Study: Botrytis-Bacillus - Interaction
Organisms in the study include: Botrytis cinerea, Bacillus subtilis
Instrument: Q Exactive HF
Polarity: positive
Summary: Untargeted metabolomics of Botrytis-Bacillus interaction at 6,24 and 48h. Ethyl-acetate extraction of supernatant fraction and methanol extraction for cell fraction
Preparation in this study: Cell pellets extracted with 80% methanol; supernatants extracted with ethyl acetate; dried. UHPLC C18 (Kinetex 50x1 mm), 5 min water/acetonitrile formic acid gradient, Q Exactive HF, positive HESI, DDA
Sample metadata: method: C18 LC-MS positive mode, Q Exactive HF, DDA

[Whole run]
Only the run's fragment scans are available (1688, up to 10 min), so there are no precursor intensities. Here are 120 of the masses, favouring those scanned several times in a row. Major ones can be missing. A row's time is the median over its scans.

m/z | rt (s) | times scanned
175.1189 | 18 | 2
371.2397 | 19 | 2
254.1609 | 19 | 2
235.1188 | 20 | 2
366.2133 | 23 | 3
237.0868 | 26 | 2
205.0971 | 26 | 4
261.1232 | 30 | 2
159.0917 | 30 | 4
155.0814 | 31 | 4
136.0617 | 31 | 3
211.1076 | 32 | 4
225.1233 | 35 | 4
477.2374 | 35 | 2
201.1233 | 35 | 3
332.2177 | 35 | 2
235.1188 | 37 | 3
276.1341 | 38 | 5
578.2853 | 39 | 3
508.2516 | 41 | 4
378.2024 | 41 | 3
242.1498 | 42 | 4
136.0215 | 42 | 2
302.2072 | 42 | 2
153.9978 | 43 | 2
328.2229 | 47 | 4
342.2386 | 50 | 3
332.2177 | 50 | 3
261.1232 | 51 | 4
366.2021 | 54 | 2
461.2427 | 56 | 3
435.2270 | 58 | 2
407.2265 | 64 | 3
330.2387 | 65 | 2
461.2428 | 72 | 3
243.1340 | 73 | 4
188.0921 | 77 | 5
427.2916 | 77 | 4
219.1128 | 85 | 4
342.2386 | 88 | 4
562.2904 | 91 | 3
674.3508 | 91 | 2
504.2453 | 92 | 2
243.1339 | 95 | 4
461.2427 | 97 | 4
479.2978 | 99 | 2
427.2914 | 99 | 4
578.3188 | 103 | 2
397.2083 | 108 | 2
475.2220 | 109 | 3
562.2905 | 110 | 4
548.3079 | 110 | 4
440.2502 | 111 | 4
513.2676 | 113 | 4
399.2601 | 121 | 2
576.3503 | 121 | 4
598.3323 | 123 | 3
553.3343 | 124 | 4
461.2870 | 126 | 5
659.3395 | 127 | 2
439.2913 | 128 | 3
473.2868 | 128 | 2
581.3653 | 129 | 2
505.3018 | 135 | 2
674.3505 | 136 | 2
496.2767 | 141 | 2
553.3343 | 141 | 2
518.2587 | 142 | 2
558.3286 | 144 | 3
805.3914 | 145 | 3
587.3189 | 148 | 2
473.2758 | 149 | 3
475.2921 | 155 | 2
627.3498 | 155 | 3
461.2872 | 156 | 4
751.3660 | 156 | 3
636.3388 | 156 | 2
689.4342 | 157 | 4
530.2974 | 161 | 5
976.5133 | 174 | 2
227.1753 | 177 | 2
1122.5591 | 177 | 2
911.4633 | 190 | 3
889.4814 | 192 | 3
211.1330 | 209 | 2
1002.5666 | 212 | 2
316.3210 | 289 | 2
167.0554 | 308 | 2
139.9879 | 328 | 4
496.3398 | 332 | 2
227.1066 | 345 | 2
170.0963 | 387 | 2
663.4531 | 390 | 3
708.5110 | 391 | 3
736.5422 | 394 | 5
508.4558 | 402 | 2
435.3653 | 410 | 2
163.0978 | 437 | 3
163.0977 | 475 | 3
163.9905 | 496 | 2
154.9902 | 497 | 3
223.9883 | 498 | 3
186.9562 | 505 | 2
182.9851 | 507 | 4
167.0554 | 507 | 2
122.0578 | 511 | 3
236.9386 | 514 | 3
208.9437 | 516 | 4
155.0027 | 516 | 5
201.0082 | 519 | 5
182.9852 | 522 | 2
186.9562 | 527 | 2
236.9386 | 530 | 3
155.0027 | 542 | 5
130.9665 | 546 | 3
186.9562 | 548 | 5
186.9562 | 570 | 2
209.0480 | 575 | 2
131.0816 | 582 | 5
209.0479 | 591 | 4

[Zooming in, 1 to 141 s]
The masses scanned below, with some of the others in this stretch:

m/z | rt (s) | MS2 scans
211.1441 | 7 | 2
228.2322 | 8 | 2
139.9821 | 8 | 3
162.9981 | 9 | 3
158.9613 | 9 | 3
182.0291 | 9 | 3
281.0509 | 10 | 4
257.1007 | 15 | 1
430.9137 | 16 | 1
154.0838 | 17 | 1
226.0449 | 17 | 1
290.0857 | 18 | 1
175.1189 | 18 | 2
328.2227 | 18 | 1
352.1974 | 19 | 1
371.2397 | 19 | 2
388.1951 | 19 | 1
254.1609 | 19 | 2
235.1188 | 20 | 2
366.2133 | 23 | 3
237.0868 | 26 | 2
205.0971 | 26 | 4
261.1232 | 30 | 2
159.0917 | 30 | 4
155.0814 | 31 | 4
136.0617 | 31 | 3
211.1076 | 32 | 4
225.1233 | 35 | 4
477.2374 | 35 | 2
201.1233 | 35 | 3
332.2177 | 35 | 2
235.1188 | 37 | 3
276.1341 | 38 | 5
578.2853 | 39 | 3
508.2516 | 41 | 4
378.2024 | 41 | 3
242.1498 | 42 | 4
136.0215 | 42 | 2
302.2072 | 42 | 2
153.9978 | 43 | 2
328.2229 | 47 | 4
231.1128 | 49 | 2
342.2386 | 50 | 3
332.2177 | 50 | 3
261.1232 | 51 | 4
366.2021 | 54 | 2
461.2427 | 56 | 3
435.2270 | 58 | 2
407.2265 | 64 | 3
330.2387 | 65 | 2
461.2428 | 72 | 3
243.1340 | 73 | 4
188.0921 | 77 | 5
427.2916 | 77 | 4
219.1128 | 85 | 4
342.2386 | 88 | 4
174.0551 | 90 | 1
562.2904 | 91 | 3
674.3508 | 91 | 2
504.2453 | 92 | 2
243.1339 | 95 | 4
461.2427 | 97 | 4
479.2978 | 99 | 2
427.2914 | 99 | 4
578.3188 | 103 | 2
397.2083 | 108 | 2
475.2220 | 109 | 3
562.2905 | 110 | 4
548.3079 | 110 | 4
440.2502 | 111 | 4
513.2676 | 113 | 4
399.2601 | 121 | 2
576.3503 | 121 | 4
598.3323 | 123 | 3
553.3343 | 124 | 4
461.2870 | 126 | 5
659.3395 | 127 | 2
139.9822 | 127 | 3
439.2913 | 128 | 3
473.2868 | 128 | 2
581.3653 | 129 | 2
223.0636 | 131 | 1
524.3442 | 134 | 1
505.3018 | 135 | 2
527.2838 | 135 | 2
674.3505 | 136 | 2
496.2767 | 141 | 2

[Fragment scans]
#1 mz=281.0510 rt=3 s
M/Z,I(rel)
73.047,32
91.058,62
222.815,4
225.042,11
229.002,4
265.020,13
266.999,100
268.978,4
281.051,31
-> Reads as siloxane background ion. Confidence 0.95.

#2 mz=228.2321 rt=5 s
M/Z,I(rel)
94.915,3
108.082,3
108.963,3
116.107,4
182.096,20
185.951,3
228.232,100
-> Tentative composition C14H30NO+. This scan alone may not settle the call.

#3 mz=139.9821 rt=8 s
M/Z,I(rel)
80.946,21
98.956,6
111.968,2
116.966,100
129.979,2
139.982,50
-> Reads as inorganic or metal-containing ion. Confidence 0.80.

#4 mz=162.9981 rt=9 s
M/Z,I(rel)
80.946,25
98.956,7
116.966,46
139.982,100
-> Reads as inorganic or metal-containing ion. Confidence 0.80.

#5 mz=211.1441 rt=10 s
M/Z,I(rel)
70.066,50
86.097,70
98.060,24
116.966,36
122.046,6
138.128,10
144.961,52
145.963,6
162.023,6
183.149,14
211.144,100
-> [M+H]+ of C11H18N2O2; probably Cyclo(proline-leucine), CC(C)CC1NC(=O)C2CCCN2C1=O or a near isomer. Confidence 0.75. Likely class: Carboxylic acids and derivatives.
Peak formulas, by exact mass: 70.066: C4H8N+ loss of C7H11NO2 | 86.097: C5H12N+ loss of C6H7NO2 | 98.060: C5H8NO+ loss of C6H11NO | 138.128: C9H16N+ loss of C2H3NO2 | 183.149: C10H19N2O+ loss of CO | 211.144: C11H19N2O2+ (precursor)
Structure candidates for C11H18N2O2 [M+H]+, most likely first: Cyclo(proline-leucine), CC(C)CC1NC(=O)C2CCCN2C1=O (40%) | not listed (60%)

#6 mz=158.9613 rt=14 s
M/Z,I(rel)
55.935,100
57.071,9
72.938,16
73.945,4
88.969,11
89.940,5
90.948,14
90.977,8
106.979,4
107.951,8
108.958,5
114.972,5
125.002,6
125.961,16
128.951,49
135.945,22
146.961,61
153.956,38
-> Reads as salt cluster ion. Confidence 0.80.

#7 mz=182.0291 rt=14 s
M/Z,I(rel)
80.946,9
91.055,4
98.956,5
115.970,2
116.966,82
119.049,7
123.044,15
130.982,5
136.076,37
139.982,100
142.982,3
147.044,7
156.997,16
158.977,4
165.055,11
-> Reads as inorganic or metal-containing ion. This scan alone may not settle the call. Confidence 0.78.

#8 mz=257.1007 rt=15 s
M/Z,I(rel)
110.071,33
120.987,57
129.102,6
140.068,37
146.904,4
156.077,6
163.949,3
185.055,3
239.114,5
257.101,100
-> Ion formula C11H14N4NaO2+; adduct and structure open. Confidence 0.98. Likely class: Carboxylic acids and derivatives. This ion alone may not settle the call.
Peak formulas, by exact mass: 110.071: C5H8N3+ loss of C6H6NNaO2 | 140.068: C5H11NNaO2+ loss of C6H3N3 | 156.077: C6H10N3O2+ loss of C5H4NNa | 257.101: C11H14N4NaO2+ (precursor)

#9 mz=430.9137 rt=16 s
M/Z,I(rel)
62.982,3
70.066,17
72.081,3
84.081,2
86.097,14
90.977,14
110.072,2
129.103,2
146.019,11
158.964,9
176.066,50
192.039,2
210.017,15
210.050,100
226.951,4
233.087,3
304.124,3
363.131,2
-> Reads as salt cluster ion. This scan alone may not settle the call. Confidence 0.83.

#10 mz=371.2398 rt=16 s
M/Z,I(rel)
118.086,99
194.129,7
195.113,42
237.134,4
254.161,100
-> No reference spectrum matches. Formula: undetermined. Low-mass fragments fit 118.086 C5H12NO2+.

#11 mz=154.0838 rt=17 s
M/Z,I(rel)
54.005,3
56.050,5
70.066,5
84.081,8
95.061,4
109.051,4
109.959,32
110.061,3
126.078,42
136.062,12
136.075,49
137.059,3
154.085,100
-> Ion formula C6H13NNaO2+; adduct and structure open. This ion alone may not settle the call.

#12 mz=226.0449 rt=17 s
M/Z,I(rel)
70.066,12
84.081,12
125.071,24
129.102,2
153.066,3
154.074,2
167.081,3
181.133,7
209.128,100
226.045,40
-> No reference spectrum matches. Formula: undetermined.

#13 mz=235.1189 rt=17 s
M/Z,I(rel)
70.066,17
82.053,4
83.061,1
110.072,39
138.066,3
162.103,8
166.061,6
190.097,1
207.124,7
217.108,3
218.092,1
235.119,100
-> C11H14N4O2, seen as [M+H]+. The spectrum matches Cyclo(his-pro), O=C1NC(Cc2cnc[nH]2)C(=O)N2CCCC12 (MSI level 2). Belongs to Organic acids and derivatives > Carboxylic acids and derivatives.
Peak formulas, by exact mass: 70.066: C4H8N+ loss of C7H7N3O2 | 110.072: C5H8N3+ loss of C6H7NO2 | 138.066: C6H8N3O+ loss of C5H7NO | 162.103: C9H12N3+ loss of C2H3NO2 | 166.061: C7H8N3O2+ loss of C4H7N | 190.097: C10H12N3O+ loss of CH3NO | 207.124: C10H15N4O+ loss of CO | 217.108: C11H13N4O+ loss of H2O | 235.119: C11H15N4O2+ (precursor)

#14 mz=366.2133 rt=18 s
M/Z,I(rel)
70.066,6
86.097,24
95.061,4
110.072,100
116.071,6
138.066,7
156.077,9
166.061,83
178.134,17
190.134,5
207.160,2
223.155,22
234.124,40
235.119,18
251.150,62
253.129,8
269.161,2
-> [M+H]+ of C17H27N5O4; a weak lead is CC(C)CC(N)C(=O)NC(Cc1cnc[nH]1)C(=O)N1CCCC1C(=O)O or something close to it. Confidence 0.53.
Peak formulas, by exact mass: 70.066: C4H8N+ | 86.097: C5H12N+ | 110.072: C5H8N3+ | 116.071: C5H10NO2+ | 138.066: C6H8N3O+ | 156.077: C6H10N3O2+ | 166.061: C7H8N3O2+ | 178.134: C10H16N3+ loss of C7H12N2O4 | 190.134: C11H16N3+ loss of C6H12N2O4 | 223.155: C11H19N4O+ loss of C6H9NO3 | 234.124: C12H16N3O2+ loss of C5H12N2O2 | 235.119: C11H15N4O2+ loss of C6H13NO2 | 251.150: C12H19N4O2+ loss of C5H9NO2 | 253.129: C11H17N4O3+ loss of C6H11NO
Structure candidates for C17H27N5O4 [M+H]+, most likely first: CC(C)CC(N)C(=O)NC(Cc1cnc[nH]1)C(=O)N1CCCC1C(=O)O (39%) | CCC(C)C(N)C(=O)NC(Cc1cnc[nH]1)C(=O)N1CCCC1C(=O)O (17%) | not listed (44%)

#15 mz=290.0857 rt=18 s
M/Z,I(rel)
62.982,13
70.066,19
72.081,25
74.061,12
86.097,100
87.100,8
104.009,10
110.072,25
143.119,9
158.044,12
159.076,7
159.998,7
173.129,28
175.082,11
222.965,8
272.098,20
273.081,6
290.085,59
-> Tentative composition C10H13N5NaO4+. This ion alone may not settle the call.

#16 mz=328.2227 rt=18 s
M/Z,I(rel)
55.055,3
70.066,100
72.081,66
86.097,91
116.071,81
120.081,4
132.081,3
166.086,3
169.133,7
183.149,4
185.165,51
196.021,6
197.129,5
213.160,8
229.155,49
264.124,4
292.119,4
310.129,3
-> Ion C16H30N3O4+, likely [M+H]+ of C16H29N3O4; structure open. Confidence 0.97. Likely class: Carboxylic acids and derivatives.
Peak formulas, by exact mass: 70.066: C4H8N+ | 72.081: C4H10N+ | 86.097: C5H12N+ | 116.071: C5H10NO2+ | 120.081: C8H10N+ | 169.133: C9H17N2O+ loss of C7H13NO3 | 185.165: C10H21N2O+ loss of C6H9NO3 | 197.129: C10H17N2O2+ loss of C6H13NO2 | 213.160: C11H21N2O2+ loss of C5H9NO2 | 229.155: C11H21N2O3+ loss of C5H9NO
Structure candidates for C16H29N3O4 [M+H]+, most likely first: Ile-Val-Pro, CCC(C)C(N)C(=O)NC(C(=O)N1CCCC1C(=O)O)C(C)C (14%) | Leu-Val-Pro, CC(C)CC(N)C(=O)NC(C(=O)N1CCCC1C(=O)O)C(C)C (6%) | Val-Ile-Pro, CCC(C)C(NC(=O)C(N)C(C)C)C(=O)N1CCCC1C(=O)O (6%) | not listed (74%)

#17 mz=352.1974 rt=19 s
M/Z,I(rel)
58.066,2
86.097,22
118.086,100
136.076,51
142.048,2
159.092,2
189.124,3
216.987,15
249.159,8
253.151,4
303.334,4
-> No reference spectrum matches. Formula candidates: C15H30NO8+, score 0.09. Low-mass fragments fit 136.076 C8H10NO+, 118.086 C5H12NO2+, 86.097 C5H12N+.

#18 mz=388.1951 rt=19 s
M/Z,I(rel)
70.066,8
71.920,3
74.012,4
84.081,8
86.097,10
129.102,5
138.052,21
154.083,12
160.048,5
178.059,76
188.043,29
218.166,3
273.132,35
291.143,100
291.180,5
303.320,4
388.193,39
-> Comes out with scan 14, and the two masses fit one molecule, C17H27N5O4, as [M+H]+ there and [M+Na]+ here. [M+Na]+ of C17H27N5O4; a weak lead is CC(C)CC(N)C(=O)NC(Cc1cnc[nH]1)C(=O)N1CCCC1C(=O)O or something close to it. Confidence 0.51.
Peak formulas, by exact mass: 70.066: C4H8N+ | 84.081: C5H10N+ | 86.097: C5H12N+ | 129.102: C6H13N2O+ | 138.052: C5H9NNaO2+ | 154.083: C6H13NNaO2+ | 160.048: C6H7N3NaO+ | 178.059: C6H9N3NaO2+ | 188.043: C7H7N3NaO2+ | 273.132: C12H18N4NaO2+ loss of C5H9NO2 | 291.143: C12H20N4NaO3+ loss of C5H7NO | 291.180: C13H24N4NaO2+ loss of C4H3NO2 | 388.193: C17H27N5NaO4+ (precursor)
Structure candidates for C17H27N5O4 [M+Na]+, most likely first: CC(C)CC(N)C(=O)NC(Cc1cnc[nH]1)C(=O)N1CCCC1C(=O)O (9%) | CCC(C)C(N)C(=O)NC(Cc1cnc[nH]1)C(=O)N1CCCC1C(=O)O (6%) | not listed (85%)

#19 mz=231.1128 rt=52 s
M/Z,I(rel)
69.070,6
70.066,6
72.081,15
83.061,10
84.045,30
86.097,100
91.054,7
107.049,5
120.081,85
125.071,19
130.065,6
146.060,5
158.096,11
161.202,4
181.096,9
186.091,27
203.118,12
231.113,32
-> Ion formula C13H15N2O2+; adduct and structure open. Confidence 1.00. Likely class: Carboxylic acids and derivatives.
Peak formulas, by exact mass: 69.070: C5H9+ loss of C8H6N2O2 | 70.066: C4H8N+ loss of C9H7NO2 | 72.081: C4H10N+ loss of C9H5NO2 | 83.061: C4H7N2+ loss of C9H8O2 | 84.045: C4H6NO+ loss of C9H9NO | 91.054: C7H7+ loss of C6H8N2O2 | 107.049: C7H7O+ loss of C6H8N2O | 120.081: C8H10N+ loss of C5H5NO2 | 125.071: C6H9N2O+ loss of C7H6O | 130.065: C9H8N+ loss of C4H7NO2 | 146.060: C9H8NO+ loss of C4H7NO | 158.096: C11H12N+ loss of C2H3NO2 | 181.096: C9H13N2O2+ loss of C4H2 | 186.091: C12H12NO+ loss of CH3NO | 203.118: C12H15N2O+ loss of CO | 231.113: C13H15N2O2+ (precursor)

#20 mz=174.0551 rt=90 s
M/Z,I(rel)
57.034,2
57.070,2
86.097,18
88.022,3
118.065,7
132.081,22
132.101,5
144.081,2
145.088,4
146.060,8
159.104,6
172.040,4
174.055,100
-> Tentative composition C10H8NO2+.

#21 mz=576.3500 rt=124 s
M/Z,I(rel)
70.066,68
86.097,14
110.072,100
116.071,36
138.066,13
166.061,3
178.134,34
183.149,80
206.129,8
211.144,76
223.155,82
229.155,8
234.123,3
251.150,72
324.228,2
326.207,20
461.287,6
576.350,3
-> Ion C28H46N7O6+, likely [M+H]+ of C28H45N7O6; structure open. Confidence 1.00. Likely class: Polypeptides.
Peak formulas, by exact mass: 70.066: C4H8N+ | 86.097: C5H12N+ | 110.072: C5H8N3+ | 116.071: C5H10NO2+ | 138.066: C6H8N3O+ | 178.134: C10H16N3+ | 183.149: C10H19N2O+ | 206.129: C11H16N3O+ | 211.144: C11H19N2O2+ | 229.155: C11H21N2O3+ | 326.207: C16H28N3O4+ | 461.287: C23H37N6O4+ loss of C5H9NO2 | 576.350: C28H46N7O6+ (precursor)

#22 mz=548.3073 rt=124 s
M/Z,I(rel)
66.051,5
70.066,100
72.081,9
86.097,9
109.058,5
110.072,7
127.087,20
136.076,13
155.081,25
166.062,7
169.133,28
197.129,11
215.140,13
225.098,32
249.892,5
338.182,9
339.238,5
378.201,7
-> Ion C27H42N5O7+, likely [M+H]+ of C27H41N5O7; structure open. Confidence 0.96. Likely class: Polypeptides.
Peak formulas, by exact mass: 70.066: C4H8N+ | 72.081: C4H10N+ | 86.097: C5H12N+ | 110.072: C5H8N3+ | 127.087: C6H11N2O+ | 136.076: C8H10NO+ | 155.081: C7H11N2O2+ | 166.062: C7H8N3O2+ | 169.133: C9H17N2O+ | 197.129: C10H17N2O2+ | 215.140: C10H19N2O3+ | 338.182: C15H24N5O4+ | 339.238: C16H35O7+

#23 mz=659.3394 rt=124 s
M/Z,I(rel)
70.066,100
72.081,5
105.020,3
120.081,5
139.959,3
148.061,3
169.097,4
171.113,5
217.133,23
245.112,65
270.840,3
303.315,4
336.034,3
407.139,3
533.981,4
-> [M+H]+ of C32H46N6O9; probably CC(NC(=O)C(N)C(C)C)C(=O)N1CCCC1C(=O)NC(Cc1ccccc1)C(=O)N1CCCC1C(=O)NC(CCC(=O)O)C(=O)O or a near isomer. Confidence 0.73. Likely class: Carboxylic acids and derivatives.
Peak formulas, by exact mass: 70.066: C4H8N+ | 72.081: C4H10N+ | 120.081: C8H10N+ | 169.097: C8H13N2O2+ | 171.113: C8H15N2O2+ | 217.133: C13H17N2O+ | 245.112: C8H15N5O4+•

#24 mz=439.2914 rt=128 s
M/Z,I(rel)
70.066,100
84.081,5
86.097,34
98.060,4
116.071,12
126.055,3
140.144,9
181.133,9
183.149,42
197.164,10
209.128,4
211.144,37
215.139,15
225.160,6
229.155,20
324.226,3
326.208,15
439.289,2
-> Ion C22H39N4O5+, likely [M+H]+ of C22H38N4O5; structure open. Confidence 0.97. Likely class: Polypeptides.
Peak formulas, by exact mass: 70.066: C4H8N+ | 84.081: C5H10N+ | 86.097: C5H12N+ | 98.060: C5H8NO+ | 116.071: C5H10NO2+ | 140.144: C9H18N+ | 181.133: C10H17N2O+ | 183.149: C10H19N2O+ | 197.164: C11H21N2O+ | 211.144: C11H19N2O2+ | 215.139: C10H19N2O3+ | 225.160: C12H21N2O2+ | 229.155: C11H21N2O3+ | 326.208: C16H28N3O4+ loss of C6H11NO | 439.289: C22H39N4O5+ (precursor)
Structure candidates for C22H38N4O5 [M+H]+, most likely first: CC(C)CC(N)C(=O)N1CCCC1C(=O)N1CCCC1C(=O)NC(CC(C)C)C(=O)O (4%) | CCC(C)C(NC(=O)C1CCCN1C(=O)C1CCCN1C(=O)C(N)CC(C)C)C(=O)O (in silico) (4%) | CCC(C)C(N)C(=O)N1CCCC1C(=O)N1CCCC1C(=O)NC(C(=O)O)C(C)CC (in silico) (3%) | CCC(C)C(N)C(=O)N1CCCC1C(=O)N1CCCC1C(=O)NC(CC(C)C)C(=O)O (in silico) (3%) | not listed (86%)

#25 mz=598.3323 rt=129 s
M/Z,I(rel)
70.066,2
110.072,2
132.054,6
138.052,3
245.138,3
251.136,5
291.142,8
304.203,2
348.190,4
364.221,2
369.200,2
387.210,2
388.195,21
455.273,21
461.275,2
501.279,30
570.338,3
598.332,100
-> Elutes with scan 21, and the two masses fit one molecule, C28H45N7O6, as [M+H]+ there and [M+Na]+ here. So this ion is probably C28H45N7NaO6+.
Peak formulas, by exact mass: 70.066: C4H8N+ | 110.072: C5H8N3+ | 132.054: C5H7N3Na+ | 251.136: C8H19N4O5+ | 304.203: C17H26N3O2+ | 364.221: C17H31N3NaO4+ | 369.200: C16H30N2NaO6+ | 501.279: C23H38N6NaO5+ loss of C5H7NO | 570.338: C27H45N7NaO5+ loss of CO | 598.332: C28H45N7NaO6+ (precursor)

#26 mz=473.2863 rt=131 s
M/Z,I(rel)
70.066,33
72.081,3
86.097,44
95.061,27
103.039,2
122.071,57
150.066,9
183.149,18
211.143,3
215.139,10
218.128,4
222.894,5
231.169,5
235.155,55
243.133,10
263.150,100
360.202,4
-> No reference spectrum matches. Formula: undetermined. Low-mass fragments fit 122.071 C6H8N3+, 95.061 C5H7N2+, 86.097 C5H12N+.

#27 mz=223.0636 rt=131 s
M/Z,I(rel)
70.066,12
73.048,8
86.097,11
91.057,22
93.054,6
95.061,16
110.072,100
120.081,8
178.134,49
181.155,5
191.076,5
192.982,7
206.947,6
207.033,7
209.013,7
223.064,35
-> Reads as metal adduct ion. This scan alone may not settle the call. Confidence 0.82.

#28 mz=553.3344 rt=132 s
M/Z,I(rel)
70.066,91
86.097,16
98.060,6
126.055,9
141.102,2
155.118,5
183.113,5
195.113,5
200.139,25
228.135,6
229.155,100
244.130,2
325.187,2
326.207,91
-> [M+H]+ of C26H44N6O7; a weak lead is CCC(C)C(NC(=O)C(N)CC(N)=O)C(=O)N1CCCC1C(=O)N1CCCC1C(=O)NC(CC(C)C)C(=O)O or something close to it. Confidence 0.52. Likely class: Polypeptides. This scan alone may not settle the call.
Peak formulas, by exact mass: 70.066: C4H8N+ | 86.097: C5H12N+ | 98.060: C5H8NO+ | 126.055: C6H8NO2+ | 155.118: C8H15N2O+ | 183.113: C9H15N2O2+ | 195.113: C10H15N2O2+ | 200.139: C9H18N3O2+ | 228.135: C10H18N3O3+ | 229.155: C11H21N2O3+ | 326.207: C16H28N3O4+

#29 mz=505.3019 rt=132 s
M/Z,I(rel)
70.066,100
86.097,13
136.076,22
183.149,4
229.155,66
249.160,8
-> [M+H]+ of C26H40N4O6; a weak lead is CCC(C)C(NC(=O)C1CCCN1C(=O)C(NC(=O)C(N)Cc1ccc(O)cc1)C(C)CC)C(=O)O or something close to it. Confidence 0.53.
Peak formulas, by exact mass: 70.066: C4H8N+ | 86.097: C5H12N+ | 136.076: C8H10NO+ | 183.149: C10H19N2O+ | 229.155: C11H21N2O3+ | 249.160: C14H21N2O2+

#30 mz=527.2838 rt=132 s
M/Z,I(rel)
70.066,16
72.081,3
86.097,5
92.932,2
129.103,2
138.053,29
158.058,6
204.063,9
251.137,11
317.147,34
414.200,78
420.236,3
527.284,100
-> Elutes with scan 29, and together they fit one molecule, C26H40N4O6, as [M+H]+ there and [M+Na]+ here. So this ion is probably C26H40N4NaO6+.
Peak formulas, by exact mass: 70.066: C4H8N+ | 86.097: C5H12N+ | 138.053: C5H9NNaO2+ | 158.058: C8H9NNaO+ | 204.063: C9H11NNaO3+ | 251.137: C11H20N2NaO3+ | 414.200: C20H29N3NaO5+ loss of C6H11NO | 527.284: C26H40N4NaO6+ (precursor)
Structure candidates for C26H40N4O6 [M+Na]+, most likely first: CCC(C)C(NC(=O)C1CCCN1C(=O)C(NC(=O)C(N)Cc1ccc(O)cc1)C(C)CC)C(=O)O (12%) | CCC(C)C(NC(=O)C1CCCN1C(=O)C(CC(C)C)NC(=O)C(N)Cc1ccc(O)cc1)C(=O)O (in silico) (3%) | not listed (85%)

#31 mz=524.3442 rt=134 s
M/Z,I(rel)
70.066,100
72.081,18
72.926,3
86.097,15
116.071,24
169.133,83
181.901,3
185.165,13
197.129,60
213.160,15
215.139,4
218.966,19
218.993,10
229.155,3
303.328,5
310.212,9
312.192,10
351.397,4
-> [M+H]+ of C26H45N5O6; a weak lead is CC(C)CC(NC(=O)C(N)C(C)C)C(=O)N1CCCC1C(=O)NC(C(=O)N1CCCC1C(=O)O)C(C)C or something close to it. Confidence 0.60. Likely class: Polypeptides.
Peak formulas, by exact mass: 70.066: C4H8N+ | 72.081: C4H10N+ | 86.097: C5H12N+ | 116.071: C5H10NO2+ | 169.133: C9H17N2O+ | 185.165: C10H21N2O+ | 197.129: C10H17N2O2+ | 213.160: C11H21N2O2+ | 310.212: C16H28N3O3+ | 312.192: C15H26N3O4+

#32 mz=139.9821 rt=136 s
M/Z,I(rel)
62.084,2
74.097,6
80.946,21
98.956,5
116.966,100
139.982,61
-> Reads as inorganic or metal-containing ion. Confidence 0.65.

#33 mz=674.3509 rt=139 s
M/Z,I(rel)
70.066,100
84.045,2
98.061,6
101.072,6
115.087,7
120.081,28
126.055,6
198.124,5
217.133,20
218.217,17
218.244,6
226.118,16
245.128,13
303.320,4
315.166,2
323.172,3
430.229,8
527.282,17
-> [M+H]+ of C32H47N7O9; a weak lead is CC(C)C(NC(=O)C(CO)NC(=O)C(CCC(N)=O)NC(=O)C1CCCN1C(=O)C1CCCN1C(=O)C(N)Cc1ccccc1)C(=O)O or something close to it. Confidence 0.69. Likely class: Polypeptides.
Peak formulas, by exact mass: 70.066: C4H8N+ | 98.061: C5H8NO+ | 101.072: C4H9N2O+ | 115.087: C5H11N2O+ | 120.081: C8H10N+ | 126.055: C6H8NO2+ | 198.124: C9H16N3O2+ | 217.133: C13H17N2O+ | 226.118: C10H16N3O3+ | 245.128: C14H17N2O2+ | 527.282: C23H39N6O8+ loss of C9H9NO

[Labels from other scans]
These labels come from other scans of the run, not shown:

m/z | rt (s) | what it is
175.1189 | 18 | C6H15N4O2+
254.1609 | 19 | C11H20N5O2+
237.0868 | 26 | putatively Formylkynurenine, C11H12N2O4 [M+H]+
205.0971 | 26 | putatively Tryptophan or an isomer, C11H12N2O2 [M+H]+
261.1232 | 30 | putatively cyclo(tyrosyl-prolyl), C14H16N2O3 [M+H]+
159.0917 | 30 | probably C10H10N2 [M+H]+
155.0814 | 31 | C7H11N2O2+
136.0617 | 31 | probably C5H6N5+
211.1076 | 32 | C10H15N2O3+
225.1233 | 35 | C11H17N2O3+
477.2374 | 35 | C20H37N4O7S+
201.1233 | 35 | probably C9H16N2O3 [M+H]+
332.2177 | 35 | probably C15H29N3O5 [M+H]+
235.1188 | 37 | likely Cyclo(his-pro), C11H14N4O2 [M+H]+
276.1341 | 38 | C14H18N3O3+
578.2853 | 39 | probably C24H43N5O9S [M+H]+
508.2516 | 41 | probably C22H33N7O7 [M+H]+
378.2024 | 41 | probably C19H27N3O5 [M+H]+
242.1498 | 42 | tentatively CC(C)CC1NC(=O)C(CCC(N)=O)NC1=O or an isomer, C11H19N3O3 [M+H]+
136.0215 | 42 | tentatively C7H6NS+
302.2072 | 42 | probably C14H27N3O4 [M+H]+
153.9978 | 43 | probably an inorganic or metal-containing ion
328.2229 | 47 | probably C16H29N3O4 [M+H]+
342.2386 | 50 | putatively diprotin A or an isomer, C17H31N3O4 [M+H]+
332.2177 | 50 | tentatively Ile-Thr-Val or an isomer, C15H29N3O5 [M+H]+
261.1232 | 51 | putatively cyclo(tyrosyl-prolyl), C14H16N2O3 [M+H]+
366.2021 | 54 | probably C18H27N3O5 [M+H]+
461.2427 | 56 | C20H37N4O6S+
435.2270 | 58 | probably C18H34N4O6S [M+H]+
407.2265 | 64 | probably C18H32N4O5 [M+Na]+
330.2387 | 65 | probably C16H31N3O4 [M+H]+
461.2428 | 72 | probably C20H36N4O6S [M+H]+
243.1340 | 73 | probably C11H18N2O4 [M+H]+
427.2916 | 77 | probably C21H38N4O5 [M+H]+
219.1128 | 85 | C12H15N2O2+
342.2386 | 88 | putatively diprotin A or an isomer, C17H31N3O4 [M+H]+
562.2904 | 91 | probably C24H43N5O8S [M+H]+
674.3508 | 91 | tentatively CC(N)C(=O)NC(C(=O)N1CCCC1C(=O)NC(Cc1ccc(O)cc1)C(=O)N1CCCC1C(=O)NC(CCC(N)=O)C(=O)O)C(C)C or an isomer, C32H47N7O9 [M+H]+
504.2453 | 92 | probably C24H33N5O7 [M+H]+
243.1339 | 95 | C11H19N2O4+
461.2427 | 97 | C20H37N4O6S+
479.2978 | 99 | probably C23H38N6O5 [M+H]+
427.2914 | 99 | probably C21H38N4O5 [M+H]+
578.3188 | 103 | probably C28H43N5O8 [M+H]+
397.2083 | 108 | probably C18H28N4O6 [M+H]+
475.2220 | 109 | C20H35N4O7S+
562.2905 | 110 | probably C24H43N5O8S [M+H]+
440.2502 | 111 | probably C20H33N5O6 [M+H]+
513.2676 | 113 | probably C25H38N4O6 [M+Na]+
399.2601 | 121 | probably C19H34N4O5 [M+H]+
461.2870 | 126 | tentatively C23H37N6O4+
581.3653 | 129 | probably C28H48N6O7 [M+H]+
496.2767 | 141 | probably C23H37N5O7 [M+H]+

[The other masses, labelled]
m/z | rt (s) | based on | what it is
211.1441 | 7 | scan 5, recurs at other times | likely Cyclo(proline-leucine) or an isomer, C11H18N2O2 [M+H]+ (perhaps background, or a peak's tail)
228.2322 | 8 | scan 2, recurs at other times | tentatively C14H30NO+ (perhaps background, or a peak's tail)
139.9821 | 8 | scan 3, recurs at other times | probably an inorganic or metal-containing ion (perhaps background, or a peak's tail)
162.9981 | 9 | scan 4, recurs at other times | probably an inorganic or metal-containing ion (perhaps background, or a peak's tail)
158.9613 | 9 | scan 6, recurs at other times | probably a salt cluster ion (perhaps background, or a peak's tail)
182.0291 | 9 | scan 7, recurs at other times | probably an inorganic or metal-containing ion (perhaps background, or a peak's tail)
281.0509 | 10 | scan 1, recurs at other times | probably a siloxane background ion (perhaps background, or a peak's tail)
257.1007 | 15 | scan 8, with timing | probably [M+Na]+ of the molecule that gives 235.1188 (putatively Cyclo(his-pro))
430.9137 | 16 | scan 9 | probably a salt cluster ion
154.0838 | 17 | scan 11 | probably C6H13NNaO2+
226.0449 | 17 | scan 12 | unlabelled
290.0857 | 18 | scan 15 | tentatively C10H13N5NaO4+
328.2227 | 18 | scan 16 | probably C16H29N3O4 [M+H]+
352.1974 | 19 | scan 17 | unlabelled
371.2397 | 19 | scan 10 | unlabelled
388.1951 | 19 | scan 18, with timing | probably [M+Na]+ of the molecule that gives 366.2133 (C17H27N5O4)
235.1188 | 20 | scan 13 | putatively Cyclo(his-pro), C11H14N4O2 [M+H]+
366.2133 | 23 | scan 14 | tentatively CC(C)CC(N)C(=O)NC(Cc1cnc[nH]1)C(=O)N1CCCC1C(=O)O or an isomer, C17H27N5O4 [M+H]+
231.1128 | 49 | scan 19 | C13H15N2O2+
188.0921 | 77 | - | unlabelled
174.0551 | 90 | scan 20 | tentatively C10H8NO2+
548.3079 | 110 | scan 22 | probably C27H41N5O7 [M+H]+
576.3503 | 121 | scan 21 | probably C28H45N7O6 [M+H]+
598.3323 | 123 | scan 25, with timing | probably [M+Na]+ of the molecule that gives 576.3503 (C28H45N7O6)
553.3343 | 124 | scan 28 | tentatively CCC(C)C(NC(=O)C(N)CC(N)=O)C(=O)N1CCCC1C(=O)N1CCCC1C(=O)NC(CC(C)C)C(=O)O or an isomer, C26H44N6O7 [M+H]+
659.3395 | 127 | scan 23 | likely CC(NC(=O)C(N)C(C)C)C(=O)N1CCCC1C(=O)NC(Cc1ccccc1)C(=O)N1CCCC1C(=O)NC(CCC(=O)O)C(=O)O or an isomer, C32H46N6O9 [M+H]+
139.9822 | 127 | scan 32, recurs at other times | probably an inorganic or metal-containing ion (perhaps background, or a peak's tail)
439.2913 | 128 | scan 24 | probably C22H38N4O5 [M+H]+
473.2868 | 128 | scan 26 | unlabelled
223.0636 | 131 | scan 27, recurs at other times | probably a metal adduct ion (perhaps background, or a peak's tail)
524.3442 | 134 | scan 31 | tentatively CC(C)CC(NC(=O)C(N)C(C)C)C(=O)N1CCCC1C(=O)NC(C(=O)N1CCCC1C(=O)O)C(C)C or an isomer, C26H45N5O6 [M+H]+
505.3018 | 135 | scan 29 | tentatively CCC(C)C(NC(=O)C1CCCN1C(=O)C(NC(=O)C(N)Cc1ccc(O)cc1)C(C)CC)C(=O)O or an isomer, C26H40N4O6 [M+H]+
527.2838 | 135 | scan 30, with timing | probably [M+Na]+ of the molecule that gives 505.3018 (C26H40N4O6)
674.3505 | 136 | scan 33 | tentatively CC(C)C(NC(=O)C(CO)NC(=O)C(CCC(N)=O)NC(=O)C1CCCN1C(=O)C1CCCN1C(=O)C(N)Cc1ccccc1)C(=O)O or an isomer, C32H47N7O9 [M+H]+

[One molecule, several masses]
- At 20 s, 2 masses probably come from one molecule, putatively Cyclo(his-pro) (C11H14N4O2): 235.1188 [M+H]+ and 257.1007 [M+Na]+.
- At 23 s, 2 masses probably come from one molecule, tentatively CC(C)CC(N)C(=O)NC(Cc1cnc[nH]1)C(=O)N1CCCC1C(=O)O or an isomer (C17H27N5O4): 366.2133 [M+H]+ and 388.1951 [M+Na]+.
- At 121 s, 2 masses probably come from one molecule, C28H45N7O6: 576.3503 [M+H]+ and 598.3323 [M+Na]+.
- At 135 s, 2 masses probably come from one molecule, tentatively CCC(C)C(NC(=O)C1CCCN1C(=O)C(NC(=O)C(N)Cc1ccc(O)cc1)C(C)CC)C(=O)O or an isomer (C26H40N4O6): 505.3018 [M+H]+ and 527.2838 [M+Na]+.